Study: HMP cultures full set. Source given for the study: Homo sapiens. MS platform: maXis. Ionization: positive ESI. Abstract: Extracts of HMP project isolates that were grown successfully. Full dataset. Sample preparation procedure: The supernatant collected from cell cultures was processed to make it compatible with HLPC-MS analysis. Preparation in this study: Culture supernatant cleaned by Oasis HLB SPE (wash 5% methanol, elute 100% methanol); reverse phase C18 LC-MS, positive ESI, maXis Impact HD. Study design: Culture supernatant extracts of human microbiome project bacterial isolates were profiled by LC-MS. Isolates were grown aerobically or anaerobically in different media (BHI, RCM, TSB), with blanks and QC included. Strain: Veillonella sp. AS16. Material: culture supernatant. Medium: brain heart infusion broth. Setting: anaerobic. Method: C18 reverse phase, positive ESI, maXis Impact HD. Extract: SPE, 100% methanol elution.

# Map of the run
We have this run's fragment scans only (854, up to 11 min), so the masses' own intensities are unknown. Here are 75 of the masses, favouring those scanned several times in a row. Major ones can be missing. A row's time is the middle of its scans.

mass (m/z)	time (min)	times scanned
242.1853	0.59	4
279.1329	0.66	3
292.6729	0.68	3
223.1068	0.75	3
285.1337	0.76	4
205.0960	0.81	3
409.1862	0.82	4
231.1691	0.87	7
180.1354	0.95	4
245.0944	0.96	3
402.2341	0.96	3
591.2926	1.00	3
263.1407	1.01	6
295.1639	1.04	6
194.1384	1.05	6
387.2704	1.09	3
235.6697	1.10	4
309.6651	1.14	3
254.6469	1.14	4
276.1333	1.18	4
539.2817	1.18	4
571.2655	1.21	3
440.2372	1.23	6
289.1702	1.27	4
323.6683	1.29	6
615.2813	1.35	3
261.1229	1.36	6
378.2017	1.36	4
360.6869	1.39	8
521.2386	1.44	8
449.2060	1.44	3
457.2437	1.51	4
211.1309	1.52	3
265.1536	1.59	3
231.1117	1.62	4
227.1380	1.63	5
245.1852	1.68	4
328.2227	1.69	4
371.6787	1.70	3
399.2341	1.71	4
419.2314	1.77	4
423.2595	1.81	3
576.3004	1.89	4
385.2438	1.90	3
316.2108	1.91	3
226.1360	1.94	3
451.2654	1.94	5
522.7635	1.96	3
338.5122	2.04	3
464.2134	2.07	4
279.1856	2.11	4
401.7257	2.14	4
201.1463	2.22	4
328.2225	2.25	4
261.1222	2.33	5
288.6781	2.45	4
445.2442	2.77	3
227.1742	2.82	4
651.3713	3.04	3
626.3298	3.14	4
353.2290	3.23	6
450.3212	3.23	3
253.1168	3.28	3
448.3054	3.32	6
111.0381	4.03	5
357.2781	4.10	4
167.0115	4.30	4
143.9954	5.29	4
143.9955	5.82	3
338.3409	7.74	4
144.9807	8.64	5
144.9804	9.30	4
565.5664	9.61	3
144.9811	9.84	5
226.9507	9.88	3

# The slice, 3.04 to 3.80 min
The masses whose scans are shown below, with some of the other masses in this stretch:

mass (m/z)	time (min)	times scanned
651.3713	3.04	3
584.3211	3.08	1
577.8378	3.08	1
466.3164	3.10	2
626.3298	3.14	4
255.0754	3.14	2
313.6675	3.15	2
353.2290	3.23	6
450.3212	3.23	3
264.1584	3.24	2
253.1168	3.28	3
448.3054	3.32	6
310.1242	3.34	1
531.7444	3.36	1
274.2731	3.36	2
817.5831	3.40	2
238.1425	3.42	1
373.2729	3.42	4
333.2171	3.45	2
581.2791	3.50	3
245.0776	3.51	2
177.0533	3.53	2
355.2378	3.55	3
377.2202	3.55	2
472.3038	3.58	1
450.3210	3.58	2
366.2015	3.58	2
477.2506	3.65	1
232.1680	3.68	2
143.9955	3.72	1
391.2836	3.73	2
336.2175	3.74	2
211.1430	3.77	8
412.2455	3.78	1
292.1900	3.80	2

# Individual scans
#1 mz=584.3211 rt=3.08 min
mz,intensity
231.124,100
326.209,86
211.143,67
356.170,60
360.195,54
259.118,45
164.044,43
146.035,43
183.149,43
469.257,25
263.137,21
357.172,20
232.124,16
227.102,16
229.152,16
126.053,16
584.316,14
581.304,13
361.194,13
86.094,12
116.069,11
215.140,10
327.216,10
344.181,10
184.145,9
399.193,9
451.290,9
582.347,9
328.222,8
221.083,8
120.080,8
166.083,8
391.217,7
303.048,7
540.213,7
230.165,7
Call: Fragments with one fitting formula: 116.069 C5H10NO2+.

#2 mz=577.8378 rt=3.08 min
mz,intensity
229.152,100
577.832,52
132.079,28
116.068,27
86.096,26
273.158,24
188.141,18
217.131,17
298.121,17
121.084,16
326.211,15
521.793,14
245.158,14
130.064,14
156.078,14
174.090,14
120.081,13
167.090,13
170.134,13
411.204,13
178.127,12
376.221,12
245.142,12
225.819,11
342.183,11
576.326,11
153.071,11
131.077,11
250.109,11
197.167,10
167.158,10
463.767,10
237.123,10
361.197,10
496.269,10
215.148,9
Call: Fragments with one fitting formula: 130.064 C9H8N+, 121.084 C5H13O3+, 86.096 C5H12N+. Possible markers: 86.096 (leucine or isoleucine immonium).

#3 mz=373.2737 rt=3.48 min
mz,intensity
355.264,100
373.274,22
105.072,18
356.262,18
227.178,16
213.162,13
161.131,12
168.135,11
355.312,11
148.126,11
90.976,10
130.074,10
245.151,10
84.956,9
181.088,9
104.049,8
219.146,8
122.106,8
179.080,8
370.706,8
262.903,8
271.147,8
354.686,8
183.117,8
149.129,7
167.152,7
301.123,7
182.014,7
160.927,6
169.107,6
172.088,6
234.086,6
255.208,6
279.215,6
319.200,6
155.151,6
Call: The ion is C24H37O3+.

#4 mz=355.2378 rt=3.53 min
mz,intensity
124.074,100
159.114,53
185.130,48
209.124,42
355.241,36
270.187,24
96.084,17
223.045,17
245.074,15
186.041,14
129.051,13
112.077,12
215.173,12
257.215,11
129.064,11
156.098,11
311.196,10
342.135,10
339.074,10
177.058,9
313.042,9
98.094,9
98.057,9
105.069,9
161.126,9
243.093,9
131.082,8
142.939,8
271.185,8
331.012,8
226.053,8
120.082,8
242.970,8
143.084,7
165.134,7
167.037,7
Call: Ion C22H31N2O2+, likely [M+H]+ of C22H30N2O2; structure open.
Annotated peaks:
  105.069 C8H9+
  124.074 C7H10NO+
  129.064 C5H9N2O2+
  143.084 C11H11+
  159.114 C12H15+
  185.130 C14H17+
  186.041 C10H6N2O2+•
  215.173 C11H23N2O2+
  311.196 C21H27O2+ (loss of CH4N2)

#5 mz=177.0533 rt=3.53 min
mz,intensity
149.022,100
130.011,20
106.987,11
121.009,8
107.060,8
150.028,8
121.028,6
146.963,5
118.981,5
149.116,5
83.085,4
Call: The ion is C10H9O3+. A better scan would help confirm this.
Ranked candidates for C10H10O4 [M+H-H2O]+:
  Monoethyl phthalate, CCOC(=O)c1ccccc1C(=O)O 0.32
  something else 0.68
Annotated peaks:
  121.028 C7H5O2+ (loss of C3H4O)
  149.022 C8H5O3+ (loss of C2H4)

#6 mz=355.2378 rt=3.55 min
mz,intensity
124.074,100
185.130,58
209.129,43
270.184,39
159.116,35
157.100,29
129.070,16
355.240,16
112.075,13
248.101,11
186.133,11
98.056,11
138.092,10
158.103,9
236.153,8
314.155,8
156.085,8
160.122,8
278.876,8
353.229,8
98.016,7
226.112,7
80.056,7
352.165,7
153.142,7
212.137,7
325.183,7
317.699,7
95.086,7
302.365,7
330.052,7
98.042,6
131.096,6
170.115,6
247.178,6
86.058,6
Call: Ion formula probably C22H31N2O2+.
Annotated peaks:
  112.075 C6H10NO+
  124.074 C7H10NO+
  129.070 C10H9+
  157.100 C12H13+
  159.116 C12H15+
  185.130 C14H17+
  209.129 C16H17+
  247.178 C15H23N2O+
  270.184 C18H24NO+ (loss of C4H7NO)

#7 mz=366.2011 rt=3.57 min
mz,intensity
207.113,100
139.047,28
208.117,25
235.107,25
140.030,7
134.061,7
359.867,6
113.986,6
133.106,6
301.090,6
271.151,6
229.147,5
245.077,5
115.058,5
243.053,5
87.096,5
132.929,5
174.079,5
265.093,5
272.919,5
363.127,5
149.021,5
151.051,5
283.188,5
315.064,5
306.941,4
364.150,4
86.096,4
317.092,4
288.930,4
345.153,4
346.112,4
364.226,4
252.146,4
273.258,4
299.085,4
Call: Ion formula probably C18H28N3O5+. A better scan would help confirm this.

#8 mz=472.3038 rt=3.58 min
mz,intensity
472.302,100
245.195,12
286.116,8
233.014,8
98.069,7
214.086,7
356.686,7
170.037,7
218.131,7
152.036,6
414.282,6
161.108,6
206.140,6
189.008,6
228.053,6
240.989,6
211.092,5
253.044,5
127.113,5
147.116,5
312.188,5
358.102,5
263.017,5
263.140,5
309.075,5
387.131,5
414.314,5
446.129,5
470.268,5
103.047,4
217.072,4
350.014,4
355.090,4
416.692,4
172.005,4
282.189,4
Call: The ion is C26H43NNaO5+. This ion alone may not settle the call.

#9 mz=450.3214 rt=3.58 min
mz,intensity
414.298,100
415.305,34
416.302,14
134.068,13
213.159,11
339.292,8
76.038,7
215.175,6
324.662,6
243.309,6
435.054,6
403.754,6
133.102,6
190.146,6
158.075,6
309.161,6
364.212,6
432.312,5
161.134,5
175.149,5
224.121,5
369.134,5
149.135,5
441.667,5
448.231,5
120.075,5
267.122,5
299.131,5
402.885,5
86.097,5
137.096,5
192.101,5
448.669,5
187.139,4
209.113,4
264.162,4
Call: [M+H]+ of C26H43NO5; best candidate, uncertain: glycodeoxycholic acid, CC(CCC(=O)NCC(=O)O)C1CCC2C3CCC4CC(O)CCC4(C)C3CC(O)C12C. Class: Steroids and steroid derivatives.
Ranked candidates for C26H43NO5 [M+H]+:
  glycodeoxycholic acid, CC(CCC(=O)NCC(=O)O)C1CCC2C3CCC4CC(O)CCC4(C)C3CC(O)C12C 0.56
  Glycohyodeoxycholic acid, CC(CCC(=O)NCC(=O)O)C1CCC2C3CC(O)C4CC(O)CCC4(C)C3CCC12C 0.05
  something else 0.39
Annotated peaks:
  76.038 C2H6NO2+
  137.096 C9H13O+
  192.101 C11H14NO2+
  267.122 C14H19O5+
  414.298 C26H40NO3+ (loss of 2 H2O)
  415.305 C26H41NO3+•

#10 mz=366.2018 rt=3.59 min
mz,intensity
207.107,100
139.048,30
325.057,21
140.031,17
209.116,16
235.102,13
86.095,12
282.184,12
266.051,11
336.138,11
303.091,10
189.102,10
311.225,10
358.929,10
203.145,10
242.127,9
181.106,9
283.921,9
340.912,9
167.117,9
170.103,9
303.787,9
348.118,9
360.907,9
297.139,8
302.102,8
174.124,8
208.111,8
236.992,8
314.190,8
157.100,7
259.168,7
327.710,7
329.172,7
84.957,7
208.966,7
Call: Ion C18H28N3O5+, likely [M+H]+ of C18H27N3O5; structure open. A better scan would help confirm this.
Annotated peaks:
  86.095 C5H12N+
  139.048 C6H7N2O2+
  157.100 C12H13+
  167.117 C9H15N2O+
  181.106 C7H17O5+
  189.102 C11H13N2O+
  209.116 C12H17O3+
  259.168 C17H23O2+

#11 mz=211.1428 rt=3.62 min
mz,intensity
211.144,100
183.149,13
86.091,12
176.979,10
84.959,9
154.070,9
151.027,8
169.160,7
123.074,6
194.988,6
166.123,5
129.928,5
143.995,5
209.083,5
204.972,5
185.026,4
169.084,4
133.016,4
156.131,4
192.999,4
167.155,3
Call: The ion is C11H19N2O2+. A better scan would help confirm this.

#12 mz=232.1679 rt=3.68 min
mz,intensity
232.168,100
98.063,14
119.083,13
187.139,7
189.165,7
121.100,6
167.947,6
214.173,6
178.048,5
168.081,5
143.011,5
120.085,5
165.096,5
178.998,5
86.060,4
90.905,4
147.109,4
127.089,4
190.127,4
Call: The ion is C15H22NO+. A better scan would help confirm this.

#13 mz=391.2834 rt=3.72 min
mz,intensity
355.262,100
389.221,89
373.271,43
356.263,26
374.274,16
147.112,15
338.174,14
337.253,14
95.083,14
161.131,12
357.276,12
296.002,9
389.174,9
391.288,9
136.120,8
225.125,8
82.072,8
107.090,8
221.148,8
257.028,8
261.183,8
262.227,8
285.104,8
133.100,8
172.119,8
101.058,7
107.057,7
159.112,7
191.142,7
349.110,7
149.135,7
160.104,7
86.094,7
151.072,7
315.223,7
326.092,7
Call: The ion is C24H39O4+.

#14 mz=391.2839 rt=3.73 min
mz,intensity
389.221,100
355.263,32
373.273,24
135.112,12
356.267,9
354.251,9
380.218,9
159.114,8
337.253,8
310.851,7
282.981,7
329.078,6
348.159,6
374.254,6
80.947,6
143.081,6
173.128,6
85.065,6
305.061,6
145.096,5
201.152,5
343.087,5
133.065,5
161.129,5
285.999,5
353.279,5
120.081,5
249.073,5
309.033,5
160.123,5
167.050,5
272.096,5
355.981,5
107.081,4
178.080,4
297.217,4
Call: Ion C24H39O4+, likely [M+H]+ of C24H38O4; structure open. Much of the strong signal is not assigned to this ion.

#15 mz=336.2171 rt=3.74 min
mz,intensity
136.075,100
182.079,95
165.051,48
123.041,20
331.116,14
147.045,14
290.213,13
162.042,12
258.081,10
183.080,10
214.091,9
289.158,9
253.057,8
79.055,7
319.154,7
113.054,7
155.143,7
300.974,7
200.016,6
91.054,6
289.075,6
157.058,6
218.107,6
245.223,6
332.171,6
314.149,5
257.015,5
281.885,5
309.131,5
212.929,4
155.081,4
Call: [M+H]+ of C19H29NO4; a weak lead is C10:0 N-Acyl Tyrosine, CCCCCCCCCC(=O)NC(Cc1ccc(O)cc1)C(=O)O or something close to it. Class: Carboxylic acids and derivatives. A better scan would help confirm this.
Ranked candidates for C19H29NO4 [M+H]+:
  C10:0 N-Acyl Tyrosine, CCCCCCCCCC(=O)NC(Cc1ccc(O)cc1)C(=O)O 0.39
  something else 0.61
Annotated peaks:
  91.054 C7H7+
  136.075 C8H10NO+
  182.079 C9H12NO3+
  245.223 C18H29+ (loss of CHNO4)

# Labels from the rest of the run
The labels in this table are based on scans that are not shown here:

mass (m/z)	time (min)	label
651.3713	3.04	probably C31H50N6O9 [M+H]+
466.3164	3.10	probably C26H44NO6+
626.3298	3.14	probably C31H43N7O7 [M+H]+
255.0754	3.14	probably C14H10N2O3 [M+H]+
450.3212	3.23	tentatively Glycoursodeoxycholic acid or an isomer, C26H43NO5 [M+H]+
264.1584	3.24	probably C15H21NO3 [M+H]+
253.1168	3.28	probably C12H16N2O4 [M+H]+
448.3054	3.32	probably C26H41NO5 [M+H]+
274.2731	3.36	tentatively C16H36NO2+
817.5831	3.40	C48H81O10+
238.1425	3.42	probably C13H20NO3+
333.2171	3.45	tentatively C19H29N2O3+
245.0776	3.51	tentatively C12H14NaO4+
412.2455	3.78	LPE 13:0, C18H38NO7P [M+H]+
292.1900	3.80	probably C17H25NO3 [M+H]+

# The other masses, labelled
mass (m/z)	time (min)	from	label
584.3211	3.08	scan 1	not assigned
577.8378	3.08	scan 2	not assigned
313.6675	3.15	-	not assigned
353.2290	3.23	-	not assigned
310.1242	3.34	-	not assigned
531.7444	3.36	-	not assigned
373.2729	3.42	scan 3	probably C24H37O3+
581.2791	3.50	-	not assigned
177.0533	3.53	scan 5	probably C10H9O3+
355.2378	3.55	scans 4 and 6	probably C22H30N2O2 [M+H]+
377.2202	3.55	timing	probably [M+Na]+ of the molecule that gives 355.2378 (C22H30N2O2)
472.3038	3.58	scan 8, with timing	probably [M+Na]+ of the molecule that gives 450.3210 (tentatively glycodeoxycholic acid)
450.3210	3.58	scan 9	tentatively glycodeoxycholic acid, C26H43NO5 [M+H]+
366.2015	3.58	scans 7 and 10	probably C18H27N3O5 [M+H]+
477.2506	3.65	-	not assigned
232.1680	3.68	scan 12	probably C15H22NO+
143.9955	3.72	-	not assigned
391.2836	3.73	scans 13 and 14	probably C24H38O4 [M+H]+ (the spectrum may be mixed)
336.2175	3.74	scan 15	tentatively C10:0 N-Acyl Tyrosine or an isomer, C19H29NO4 [M+H]+
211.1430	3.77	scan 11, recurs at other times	probably C11H19N2O2+ (perhaps background, or a peak's tail)

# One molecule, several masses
- At 3.55 min, 2 masses probably come from one molecule, C22H30N2O2: 355.2378 [M+H]+ and 377.2202 [M+Na]+.
- At 3.58 min, 2 masses probably come from one molecule, tentatively glycodeoxycholic acid (C26H43NO5): 450.3210 [M+H]+ and 472.3038 [M+Na]+.